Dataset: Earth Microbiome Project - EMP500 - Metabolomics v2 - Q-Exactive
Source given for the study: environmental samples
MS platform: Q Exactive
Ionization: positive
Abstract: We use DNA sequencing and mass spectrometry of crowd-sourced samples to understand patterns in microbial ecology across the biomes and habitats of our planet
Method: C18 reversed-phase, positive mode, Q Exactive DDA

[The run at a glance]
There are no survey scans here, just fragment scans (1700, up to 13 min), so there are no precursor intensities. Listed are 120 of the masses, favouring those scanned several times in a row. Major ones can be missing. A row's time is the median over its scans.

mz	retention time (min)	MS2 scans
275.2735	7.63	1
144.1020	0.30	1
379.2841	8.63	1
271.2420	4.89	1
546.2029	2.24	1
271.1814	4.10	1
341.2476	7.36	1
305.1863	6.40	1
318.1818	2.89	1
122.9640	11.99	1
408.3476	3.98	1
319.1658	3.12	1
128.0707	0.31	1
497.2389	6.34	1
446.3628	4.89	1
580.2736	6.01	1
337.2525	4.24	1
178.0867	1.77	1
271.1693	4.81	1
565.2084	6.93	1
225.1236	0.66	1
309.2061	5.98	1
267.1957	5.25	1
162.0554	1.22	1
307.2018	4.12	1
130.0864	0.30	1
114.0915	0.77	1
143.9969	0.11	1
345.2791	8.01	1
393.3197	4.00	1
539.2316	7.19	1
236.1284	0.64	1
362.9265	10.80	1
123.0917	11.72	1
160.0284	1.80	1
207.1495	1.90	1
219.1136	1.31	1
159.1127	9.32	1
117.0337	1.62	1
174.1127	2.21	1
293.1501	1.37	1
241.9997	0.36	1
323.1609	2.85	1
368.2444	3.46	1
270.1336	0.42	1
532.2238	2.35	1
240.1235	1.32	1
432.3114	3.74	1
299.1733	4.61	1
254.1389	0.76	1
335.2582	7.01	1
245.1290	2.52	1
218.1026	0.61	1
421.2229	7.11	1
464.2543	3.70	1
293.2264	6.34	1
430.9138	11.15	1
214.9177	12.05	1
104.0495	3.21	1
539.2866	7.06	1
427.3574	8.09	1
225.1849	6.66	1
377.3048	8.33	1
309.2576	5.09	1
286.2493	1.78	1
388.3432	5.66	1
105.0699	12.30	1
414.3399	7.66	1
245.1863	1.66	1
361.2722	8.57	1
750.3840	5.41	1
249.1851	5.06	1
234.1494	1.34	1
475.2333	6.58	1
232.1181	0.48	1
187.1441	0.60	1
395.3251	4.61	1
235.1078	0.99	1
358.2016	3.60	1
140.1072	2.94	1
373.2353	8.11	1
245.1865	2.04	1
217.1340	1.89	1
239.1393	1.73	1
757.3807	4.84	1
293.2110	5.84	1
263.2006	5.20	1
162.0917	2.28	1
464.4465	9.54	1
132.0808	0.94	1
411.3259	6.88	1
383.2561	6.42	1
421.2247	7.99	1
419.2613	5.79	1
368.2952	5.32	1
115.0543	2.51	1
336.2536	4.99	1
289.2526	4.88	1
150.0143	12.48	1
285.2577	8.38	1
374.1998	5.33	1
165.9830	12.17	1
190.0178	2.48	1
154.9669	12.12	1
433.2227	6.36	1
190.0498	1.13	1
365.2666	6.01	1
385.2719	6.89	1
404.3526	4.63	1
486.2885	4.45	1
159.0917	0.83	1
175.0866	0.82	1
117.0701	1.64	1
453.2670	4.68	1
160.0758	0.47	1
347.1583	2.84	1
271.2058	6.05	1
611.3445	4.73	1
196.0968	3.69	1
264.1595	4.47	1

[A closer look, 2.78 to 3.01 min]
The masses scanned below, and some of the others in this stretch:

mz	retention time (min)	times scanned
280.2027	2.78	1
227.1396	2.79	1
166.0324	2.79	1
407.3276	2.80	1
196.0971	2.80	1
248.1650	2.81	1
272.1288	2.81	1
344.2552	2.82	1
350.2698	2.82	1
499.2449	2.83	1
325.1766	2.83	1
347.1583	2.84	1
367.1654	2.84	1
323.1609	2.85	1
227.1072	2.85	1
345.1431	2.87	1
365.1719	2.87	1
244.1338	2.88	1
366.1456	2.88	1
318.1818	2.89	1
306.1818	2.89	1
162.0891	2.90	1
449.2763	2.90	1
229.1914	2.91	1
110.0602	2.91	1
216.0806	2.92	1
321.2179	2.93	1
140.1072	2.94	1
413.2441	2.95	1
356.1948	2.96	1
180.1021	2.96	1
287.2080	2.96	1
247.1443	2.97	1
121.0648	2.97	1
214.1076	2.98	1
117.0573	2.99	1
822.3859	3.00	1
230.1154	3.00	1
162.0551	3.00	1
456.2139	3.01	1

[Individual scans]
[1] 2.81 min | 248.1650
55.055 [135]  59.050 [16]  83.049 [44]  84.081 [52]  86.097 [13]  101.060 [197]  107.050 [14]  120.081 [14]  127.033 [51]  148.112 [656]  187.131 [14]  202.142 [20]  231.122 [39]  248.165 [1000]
Composition C15H22NO2+; not identified further. Confidence 1.00.
Peaks:
- 55.055 C4H7+ loss of C11H15NO2
- 83.049 C5H7O+ loss of C10H15NO
- 84.081 C5H10N+ loss of C10H12O2
- 101.060 C5H9O2+ loss of C10H13N
- 148.112 C10H14N+ loss of C5H8O2
- 248.165 precursor

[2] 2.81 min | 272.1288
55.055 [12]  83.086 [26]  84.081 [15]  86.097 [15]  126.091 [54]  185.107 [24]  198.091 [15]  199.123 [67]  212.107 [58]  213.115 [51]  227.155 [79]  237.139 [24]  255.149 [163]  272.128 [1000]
Tentative composition C16H18NO3+. This scan alone may not settle the call.

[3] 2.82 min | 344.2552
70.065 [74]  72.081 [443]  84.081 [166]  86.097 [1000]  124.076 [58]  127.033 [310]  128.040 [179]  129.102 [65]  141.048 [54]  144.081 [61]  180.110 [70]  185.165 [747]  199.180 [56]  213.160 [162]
C17H34N3O4+; most likely C17H33N3O4 as [M+H]+. No structure assigned. Confidence 0.91. Likely class: Polypeptides.
Structure candidates for C17H33N3O4 [M+H]+, most likely first:
- 6% Val-Ile-Ile, CCC(C)C(NC(=O)C(NC(=O)C(N)C(C)C)C(C)CC)C(=O)O
- 4% Val-Ile-Leu, CCC(C)C(NC(=O)C(N)C(C)C)C(=O)NC(CC(C)C)C(=O)O
- 3% Val-Leu-Ile, CCC(C)C(NC(=O)C(CC(C)C)NC(=O)C(N)C(C)C)C(=O)O
- 87% something else
Peaks:
- 70.065 C4H8N+
- 72.081 C4H10N+
- 84.081 C5H10N+
- 86.097 C5H12N+
- 124.076 C7H10NO+
- 129.102 C6H13N2O+
- 144.081 C10H10N+
- 185.165 C10H21N2O+ loss of C7H13NO3
- 199.180 C11H23N2O+ loss of C6H11NO3
- 213.160 C11H21N2O2+ loss of C6H13NO2

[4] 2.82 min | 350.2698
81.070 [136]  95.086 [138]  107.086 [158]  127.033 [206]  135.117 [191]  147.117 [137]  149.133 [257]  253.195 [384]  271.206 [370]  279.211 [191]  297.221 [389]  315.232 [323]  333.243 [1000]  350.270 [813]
Composition C21H36NO3+; not identified further. Confidence 1.00.
Peaks:
- 81.070 C6H9+
- 95.086 C7H11+
- 107.086 C8H11+
- 135.117 C10H15+
- 147.117 C11H15+
- 149.133 C11H17+
- 253.195 C19H25+
- 271.206 C19H27O+
- 279.211 C21H27+
- 297.221 C21H29O+ loss of 2 H2O + NH3
- 315.232 C21H31O2+ loss of H2O + NH3
- 333.243 C21H33O3+ loss of NH3
- 350.270 precursor

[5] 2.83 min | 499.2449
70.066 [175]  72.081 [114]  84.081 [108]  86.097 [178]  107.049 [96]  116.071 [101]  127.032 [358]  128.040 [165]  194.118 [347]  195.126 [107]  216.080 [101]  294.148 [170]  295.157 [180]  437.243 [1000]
By mass alone: 116.071 C5H10NO2+, 107.049 C7H7O+, 86.097 C5H12N+, 84.081 C5H10N+, 72.081 C4H10N+, 70.066 C4H8N+.

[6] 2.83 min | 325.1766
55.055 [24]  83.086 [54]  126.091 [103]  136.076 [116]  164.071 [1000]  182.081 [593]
Tentative composition C16H25N2O5+. The call may need more than this one scan. Confidence 0.62.
Peaks:
- 83.086 C6H11+
- 126.091 C7H12NO+ loss of C9H13NO4
- 136.076 C8H10NO+ loss of C8H15NO4
- 164.071 C9H10NO2+ loss of C7H15NO3
- 182.081 C9H12NO3+ loss of C7H13NO2

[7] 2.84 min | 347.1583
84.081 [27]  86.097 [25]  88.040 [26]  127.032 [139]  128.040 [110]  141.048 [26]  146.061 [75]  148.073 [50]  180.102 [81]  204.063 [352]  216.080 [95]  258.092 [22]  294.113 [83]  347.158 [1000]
By mass alone: 88.040 C3H6NO2+, 86.097 C5H12N+, 84.081 C5H10N+.

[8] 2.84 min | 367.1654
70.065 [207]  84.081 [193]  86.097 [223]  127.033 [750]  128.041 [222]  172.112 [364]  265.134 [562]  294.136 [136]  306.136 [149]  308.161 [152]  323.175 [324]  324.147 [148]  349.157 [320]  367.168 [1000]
Tentative composition C21H23N2O4+. Confidence 0.79.
Peaks:
- 70.065 C4H8N+
- 84.081 C5H10N+
- 86.097 C5H12N+
- 172.112 C12H14N+ loss of C9H9NO4
- 265.134 C17H17N2O+ loss of C4H6O3
- 294.136 C18H18N2O2+•
- 306.136 C19H18N2O2+•
- 323.175 C20H23N2O2+ loss of CO2
- 324.147 C19H20N2O3+•
- 367.168 precursor

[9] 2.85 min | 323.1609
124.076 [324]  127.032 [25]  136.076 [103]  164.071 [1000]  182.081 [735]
Tentative composition C16H23N2O5+. Confidence 0.51.
Peaks:
- 124.076 C7H10NO+ loss of C9H13NO4
- 136.076 C8H10NO+ loss of C8H13NO4
- 164.071 C9H10NO2+ loss of C7H13NO3
- 182.081 C9H12NO3+ loss of C7H11NO2

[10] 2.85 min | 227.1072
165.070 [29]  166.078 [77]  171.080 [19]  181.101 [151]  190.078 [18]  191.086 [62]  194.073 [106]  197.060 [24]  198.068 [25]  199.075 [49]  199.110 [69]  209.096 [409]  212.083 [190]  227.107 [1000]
Composition C15H15O2+; not identified further. Confidence 0.99.
Peaks:
- 165.070 C13H9+ loss of C2H6O2
- 166.078 C13H10+•
- 171.080 C12H11O+ loss of C3H4O
- 181.101 C14H13+ loss of CH2O2
- 191.086 C15H11+ loss of 2 H2O
- 194.073 C14H10O+•
- 197.060 C13H9O2+ loss of C2H6
- 199.075 C13H11O2+ loss of C2H4
- 209.096 C15H13O+ loss of H2O
- 212.083 C14H12O2+•
- 227.107 precursor

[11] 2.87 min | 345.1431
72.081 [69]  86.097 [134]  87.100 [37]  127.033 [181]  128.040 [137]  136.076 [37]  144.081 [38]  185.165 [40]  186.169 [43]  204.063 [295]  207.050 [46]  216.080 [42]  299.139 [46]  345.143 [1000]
Tentative composition C16H22N2NaO5+. This scan alone may not settle the call. Confidence 0.62.
Peaks:
- 72.081 C4H10N+
- 86.097 C5H12N+
- 136.076 C8H10NO+
- 144.081 C10H10N+
- 204.063 C9H11NNaO3+ loss of C7H11NO2
- 207.050 C8H10NNaO4+•
- 345.143 precursor

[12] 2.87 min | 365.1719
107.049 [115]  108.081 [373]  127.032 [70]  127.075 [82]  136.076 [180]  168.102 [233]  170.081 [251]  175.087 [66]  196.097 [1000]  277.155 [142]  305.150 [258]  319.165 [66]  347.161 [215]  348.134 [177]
Tentative composition C18H25N2O6+. Confidence 0.53.
Peaks:
- 107.049 C7H7O+
- 108.081 C7H10N+
- 127.075 C7H11O2+
- 136.076 C8H10NO+
- 168.102 C9H14NO2+ loss of C9H11NO4
- 170.081 C8H12NO3+ loss of C10H13NO3
- 175.087 C10H11N2O+ loss of C8H14O5
- 196.097 C10H14NO3+ loss of C8H11NO3
- 277.155 C15H21N2O3+ loss of C3H4O3
- 305.150 C16H21N2O4+ loss of C2H4O2
- 319.165 C17H23N2O4+ loss of CH2O2
- 347.161 C18H23N2O5+ loss of H2O

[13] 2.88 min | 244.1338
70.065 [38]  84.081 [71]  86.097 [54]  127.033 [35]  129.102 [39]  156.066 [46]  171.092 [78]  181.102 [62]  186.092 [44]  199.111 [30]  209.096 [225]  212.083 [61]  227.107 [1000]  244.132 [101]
Tentative composition C15H18NO2+. Confidence 0.53.
Peaks:
- 84.081 C5H10N+ loss of C10H8O2
- 86.097 C5H12N+ loss of C10H6O2
- 181.102 C14H13+ loss of CH5NO2
- 186.092 C12H12NO+ loss of C3H6O
- 209.096 C15H13O+ loss of H2O + NH3
- 227.107 C15H15O2+ loss of NH3
- 244.132 precursor

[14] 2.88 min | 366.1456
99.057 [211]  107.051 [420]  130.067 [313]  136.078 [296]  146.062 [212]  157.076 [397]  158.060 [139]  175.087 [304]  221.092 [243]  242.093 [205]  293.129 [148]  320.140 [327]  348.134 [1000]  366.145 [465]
C20H20N3O4+; most likely C20H19N3O4 as [M+H]+. No structure assigned. Confidence 0.74. Likely class: Indoles and derivatives.
Structure candidates for C20H19N3O4 [M+H]+, most likely first:
- 43% O=C1NC(Cc2ccc(O)cc2)C(=O)N2C1CC1(O)c3ccccc3NC21
- 57% something else
Peaks:
- 157.076 C10H9N2+
- 158.060 C10H8NO+
- 175.087 C10H11N2O+ loss of C10H9NO3
- 221.092 C11H13N2O3+ loss of C9H7NO
- 242.093 C13H12N3O2+ loss of C7H8O2
- 293.129 C18H17N2O2+ loss of C2H3NO2
- 320.140 C19H18N3O2+ loss of CH2O2
- 348.134 C20H18N3O3+ loss of H2O
- 366.145 precursor

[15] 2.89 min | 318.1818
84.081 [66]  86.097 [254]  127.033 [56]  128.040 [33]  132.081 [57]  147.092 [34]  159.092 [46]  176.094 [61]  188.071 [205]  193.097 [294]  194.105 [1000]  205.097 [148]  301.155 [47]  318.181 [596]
Tentative composition C17H24N3O3+. Confidence 0.82.
Peaks:
- 84.081 C5H10N+
- 86.097 C5H12N+
- 132.081 C9H10N+ loss of C8H14N2O3
- 159.092 C10H11N2+ loss of C7H13NO3
- 188.071 C11H10NO2+ loss of C6H14N2O
- 193.097 C10H13N2O2+ loss of C7H11NO
- 194.105 C10H14N2O2+•
- 205.097 C11H13N2O2+ loss of C6H11NO
- 301.155 C17H21N2O3+ loss of NH3
- 318.181 precursor

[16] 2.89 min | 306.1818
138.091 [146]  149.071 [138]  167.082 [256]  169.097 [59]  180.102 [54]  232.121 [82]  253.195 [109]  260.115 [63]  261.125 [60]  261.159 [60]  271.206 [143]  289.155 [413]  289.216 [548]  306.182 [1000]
Tentative composition C16H24N3O3+. This scan alone may not settle the call. Confidence 0.83.
Peaks:
- 138.091 C8H12NO+ loss of C8H12N2O2
- 149.071 C8H9N2O+ loss of C8H15NO2
- 167.082 C8H11N2O2+ loss of C8H13NO
- 169.097 C8H13N2O2+ loss of C8H11NO
- 180.102 C10H14NO2+ loss of C6H10N2O
- 232.121 C13H16N2O2+•
- 260.115 C14H16N2O3+•
- 261.159 C15H21N2O2+ loss of CH3NO
- 289.155 C16H21N2O3+ loss of NH3
- 306.182 precursor

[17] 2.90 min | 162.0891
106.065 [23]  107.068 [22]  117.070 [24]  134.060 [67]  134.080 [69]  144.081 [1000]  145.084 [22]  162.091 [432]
Composition C8H13NNaO+; not identified further. Another ion of the same compound would help confirm this.

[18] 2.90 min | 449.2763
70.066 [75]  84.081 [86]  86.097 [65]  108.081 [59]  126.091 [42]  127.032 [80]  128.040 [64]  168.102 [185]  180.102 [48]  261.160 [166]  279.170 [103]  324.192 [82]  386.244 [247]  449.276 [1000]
Tentative composition C23H37N4O5+. This scan alone may not settle the call. Confidence 0.65.
Peaks:
- 70.066 C4H8N+
- 84.081 C5H10N+
- 86.097 C5H12N+
- 108.081 C7H10N+
- 126.091 C7H12NO+
- 168.102 C9H14NO2+
- 180.102 C10H14NO2+
- 261.160 C15H21N2O2+ loss of C8H16N2O3
- 279.170 C15H23N2O3+ loss of C8H14N2O2
- 324.192 C16H26N3O4+ loss of C7H11NO
- 386.244 C22H32N3O3+ loss of CH5NO2
- 449.276 precursor

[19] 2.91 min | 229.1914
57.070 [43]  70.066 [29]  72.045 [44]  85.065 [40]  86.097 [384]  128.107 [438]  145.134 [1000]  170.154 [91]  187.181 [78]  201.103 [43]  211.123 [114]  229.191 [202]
C12H25N2O2+; most likely C12H24N2O2 as [M+H]+. No structure assigned. Confidence 0.99. Likely class: Carboximidic acids and derivatives.
Structure candidates for C12H24N2O2 [M+H]+, most likely first:
- 16% CCCCC(=O)NCCCCCNC(C)=O (in silico)
- 7% CC(=O)NCCCCCNC(=O)CC(C)C (in silico)
- 77% something else
Peaks:
- 57.070 C4H9+ loss of C8H16N2O2
- 72.045 C3H6NO+ loss of C9H19NO
- 85.065 C5H9O+ loss of C7H16N2O
- 86.097 C5H12N+ loss of C7H13NO2
- 128.107 C7H14NO+ loss of C5H11NO
- 145.134 C7H17N2O+ loss of C5H8O
- 170.154 C10H20NO+ loss of C2H5NO
- 187.181 C10H23N2O+ loss of C2H2O
- 229.191 precursor

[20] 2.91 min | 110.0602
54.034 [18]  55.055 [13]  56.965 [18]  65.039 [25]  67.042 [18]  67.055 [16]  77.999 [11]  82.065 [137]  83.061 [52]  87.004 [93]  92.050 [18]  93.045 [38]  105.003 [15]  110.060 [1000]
Composition C6H8NO+; not identified further. Confidence 1.00.
Peaks:
- 54.034 C3H4N+ loss of C3H4O
- 55.055 C4H7+ loss of C2HNO
- 65.039 C5H5+ loss of CH3NO
- 67.055 C5H7+ loss of HNCO
- 82.065 C5H8N+ loss of CO
- 92.050 C6H6N+ loss of H2O
- 110.060 precursor

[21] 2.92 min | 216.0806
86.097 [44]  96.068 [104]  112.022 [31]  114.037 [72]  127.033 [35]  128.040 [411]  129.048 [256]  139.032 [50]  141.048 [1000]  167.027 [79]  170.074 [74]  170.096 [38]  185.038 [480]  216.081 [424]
[M+H]+ of C8H13N3O2S; best candidate, uncertain: Ovothiol B, CNC(Cc1c(S)ncn1C)C(=O)O. Confidence 0.56. Likely class: Carboxylic acids and derivatives.
Structure candidates for C8H13N3O2S [M+H]+, most likely first:
- 56% Ovothiol B, CNC(Cc1c(S)ncn1C)C(=O)O
- 44% something else
Peaks:
- 86.097 C5H12N+ loss of C3H2N2O2S
- 114.037 C5H8NS+ loss of C3H6N2O2
- 129.048 C5H9N2S+ loss of C3H5NO2
- 139.032 C6H7N2S+ loss of C2H7NO2
- 141.048 C6H9N2S+ loss of C2H5NO2
- 167.027 C7H7N2OS+
- 170.074 C7H12N3S+ loss of CH2O2
- 185.038 C7H9N2O2S+ loss of CH5N
- 216.081 precursor

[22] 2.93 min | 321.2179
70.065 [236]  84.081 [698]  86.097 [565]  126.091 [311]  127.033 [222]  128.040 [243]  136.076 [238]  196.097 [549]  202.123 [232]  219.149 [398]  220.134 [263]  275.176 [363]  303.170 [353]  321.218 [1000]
Neutral losses: C2H6O to 275.176. Ranked ion formulas (unconfirmed): C18H29N2O3+, score 0.83. Top candidate: [M+H]+ of C18H28N2O3. If C18H29N2O3+: fragments: 275.176 C16H23N2O2+, 220.134 C13H18NO2+, 219.149 C13H19N2O+, 202.123 C13H16NO+, 196.097 C10H14NO3+, 136.076 C8H10NO+, 126.091 C7H12NO+, 86.097 C5H12N+, 84.081 C5H10N+, 70.065 C4H8N+.

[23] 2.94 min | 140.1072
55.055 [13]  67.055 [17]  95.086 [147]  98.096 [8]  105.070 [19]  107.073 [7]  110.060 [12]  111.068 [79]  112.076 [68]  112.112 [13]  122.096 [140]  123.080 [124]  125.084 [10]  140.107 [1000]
Composition C8H14NO+; not identified further. Confidence 0.99.
Peaks:
- 55.055 C4H7+ loss of C4H7NO
- 67.055 C5H7+ loss of C3H7NO
- 95.086 C7H11+ loss of CH3NO
- 98.096 C6H12N+ loss of C2H2O
- 105.070 C8H9+ loss of H2O + NH3
- 110.060 C6H8NO+ loss of C2H6
- 112.076 C6H10NO+ loss of C2H4
- 112.112 C7H14N+ loss of CO
- 122.096 C8H12N+ loss of H2O
- 123.080 C8H11O+ loss of NH3
- 140.107 precursor

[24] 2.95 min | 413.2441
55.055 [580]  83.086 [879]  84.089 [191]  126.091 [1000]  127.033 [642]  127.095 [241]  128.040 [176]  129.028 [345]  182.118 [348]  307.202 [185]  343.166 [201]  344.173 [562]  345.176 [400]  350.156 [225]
By mass alone: 126.091 C7H12NO+, 83.086 C6H11+.

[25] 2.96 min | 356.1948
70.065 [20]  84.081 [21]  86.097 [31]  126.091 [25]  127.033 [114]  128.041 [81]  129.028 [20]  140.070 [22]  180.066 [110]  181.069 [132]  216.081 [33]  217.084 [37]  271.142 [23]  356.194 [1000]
Composition C18H27N3NaO3+; not identified further. Another ion of the same compound would help confirm this.

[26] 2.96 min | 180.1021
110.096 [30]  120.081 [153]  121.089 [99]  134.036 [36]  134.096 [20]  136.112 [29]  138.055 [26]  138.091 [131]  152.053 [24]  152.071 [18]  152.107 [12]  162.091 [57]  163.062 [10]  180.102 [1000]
Composition C10H14NO2+; not identified further. Confidence 0.99.
Peaks:
- 110.096 C7H12N+ loss of C3H2O2
- 120.081 C8H10N+ loss of C2H4O2
- 134.036 C8H6O2+•
- 134.096 C9H12N+ loss of CH2O2
- 136.112 C9H14N+ loss of CO2
- 138.055 C7H8NO2+ loss of C3H6
- 138.091 C8H12NO+ loss of C2H2O
- 152.071 C8H10NO2+ loss of C2H4
- 152.107 C9H14NO+ loss of CO
- 162.091 C10H12NO+ loss of H2O
- 180.102 precursor

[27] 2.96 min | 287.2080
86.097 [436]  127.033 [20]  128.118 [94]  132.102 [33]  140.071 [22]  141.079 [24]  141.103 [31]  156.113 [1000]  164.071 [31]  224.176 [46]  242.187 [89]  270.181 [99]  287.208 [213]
C13H27N4O3+; most likely C13H26N4O3 as [M+H]+. No structure assigned. Confidence 0.97. Likely class: Carboxylic acids and derivatives.
Peaks:
- 86.097 C5H12N+
- 128.118 C6H14N3+ loss of C7H13NO3
- 156.113 C7H14N3O+ loss of C6H13NO2
- 224.176 C12H22N3O+ loss of CH5NO2
- 242.187 C12H24N3O2+ loss of CH3NO
- 270.181 C13H24N3O3+ loss of NH3
- 287.208 precursor

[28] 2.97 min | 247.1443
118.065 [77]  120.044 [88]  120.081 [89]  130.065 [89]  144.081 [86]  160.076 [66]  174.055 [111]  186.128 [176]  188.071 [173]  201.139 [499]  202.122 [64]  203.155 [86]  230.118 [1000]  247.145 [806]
Composition C14H19N2O2+; not identified further. Confidence 0.99.
Peaks:
- 118.065 C8H8N+ loss of C6H11NO2
- 120.044 C7H6NO+ loss of C7H13NO
- 120.081 C8H10N+ loss of C6H9NO2
- 130.065 C9H8N+ loss of C5H11NO2
- 144.081 C10H10N+ loss of C4H9NO2
- 160.076 C10H10NO+ loss of C4H9NO
- 174.055 C10H8NO2+ loss of C4H11N
- 186.128 C13H16N+ loss of CH3NO2
- 188.071 C11H10NO2+ loss of C3H9N
- 201.139 C13H17N2+ loss of CH2O2
- 202.122 C13H16NO+ loss of CH3NO
- 203.155 C13H19N2+ loss of CO2
- 230.118 C14H16NO2+ loss of NH3
- 247.145 precursor

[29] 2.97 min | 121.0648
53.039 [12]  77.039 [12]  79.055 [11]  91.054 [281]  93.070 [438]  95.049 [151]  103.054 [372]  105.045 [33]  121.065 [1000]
Composition C8H9O+; not identified further. Confidence 1.00.
Peaks:
- 91.054 C7H7+ loss of CH2O
- 93.070 C7H9+ loss of CO
- 95.049 C6H7O+ loss of C2H2
- 103.054 C8H7+ loss of H2O
- 121.065 precursor

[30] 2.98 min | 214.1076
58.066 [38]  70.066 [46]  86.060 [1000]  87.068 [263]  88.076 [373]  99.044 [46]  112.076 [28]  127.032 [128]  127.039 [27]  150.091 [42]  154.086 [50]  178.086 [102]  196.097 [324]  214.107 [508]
Composition C10H16NO4+; not identified further. Confidence 0.93.
Peaks:
- 70.066 C4H8N+ loss of C6H8O4
- 86.060 C4H8NO+ loss of C6H8O3
- 88.076 C4H10NO+ loss of C6H6O3
- 99.044 C5H7O2+ loss of C5H9NO2
- 150.091 C9H12NO+ loss of CH2O2 + H2O
- 154.086 C8H12NO2+ loss of C2H4O2
- 178.086 C10H12NO2+ loss of 2 H2O
- 196.097 C10H14NO3+ loss of H2O
- 214.107 precursor

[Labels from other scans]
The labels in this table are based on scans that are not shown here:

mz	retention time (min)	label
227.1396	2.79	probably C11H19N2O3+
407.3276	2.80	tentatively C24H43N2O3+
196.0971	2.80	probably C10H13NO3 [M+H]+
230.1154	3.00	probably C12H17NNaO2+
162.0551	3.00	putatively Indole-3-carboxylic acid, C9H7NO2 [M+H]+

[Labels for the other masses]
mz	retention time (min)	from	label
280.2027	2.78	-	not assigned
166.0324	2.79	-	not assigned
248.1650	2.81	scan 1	C15H22NO2+
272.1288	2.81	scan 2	tentatively C16H18NO3+
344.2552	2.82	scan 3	probably C17H33N3O4 [M+H]+
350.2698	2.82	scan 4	C21H36NO3+
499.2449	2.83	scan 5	not assigned
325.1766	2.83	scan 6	tentatively C16H25N2O5+
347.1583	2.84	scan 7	not assigned
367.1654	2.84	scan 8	tentatively C21H23N2O4+
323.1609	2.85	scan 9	tentatively C16H23N2O5+
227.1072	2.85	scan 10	C15H15O2+
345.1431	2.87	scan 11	tentatively C16H22N2NaO5+
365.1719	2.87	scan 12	tentatively C18H25N2O6+
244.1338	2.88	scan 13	tentatively C15H18NO2+
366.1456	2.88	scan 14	probably C20H19N3O4 [M+H]+
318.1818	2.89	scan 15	tentatively C17H24N3O3+
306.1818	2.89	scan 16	tentatively C16H24N3O3+
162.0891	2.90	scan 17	probably C8H13NNaO+
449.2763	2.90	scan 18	tentatively C23H37N4O5+
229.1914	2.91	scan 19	probably C12H24N2O2 [M+H]+
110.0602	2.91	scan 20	C6H8NO+
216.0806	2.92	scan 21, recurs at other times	tentatively Ovothiol B, C8H13N3O2S [M+H]+ (perhaps background, or a peak's tail)
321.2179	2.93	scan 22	not assigned
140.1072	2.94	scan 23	C8H14NO+
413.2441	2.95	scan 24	not assigned
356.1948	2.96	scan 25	probably C18H27N3NaO3+
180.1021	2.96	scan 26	C10H14NO2+
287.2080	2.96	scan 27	probably C13H26N4O3 [M+H]+
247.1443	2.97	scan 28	C14H19N2O2+
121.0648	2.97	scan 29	C8H9O+
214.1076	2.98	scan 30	C10H16NO4+
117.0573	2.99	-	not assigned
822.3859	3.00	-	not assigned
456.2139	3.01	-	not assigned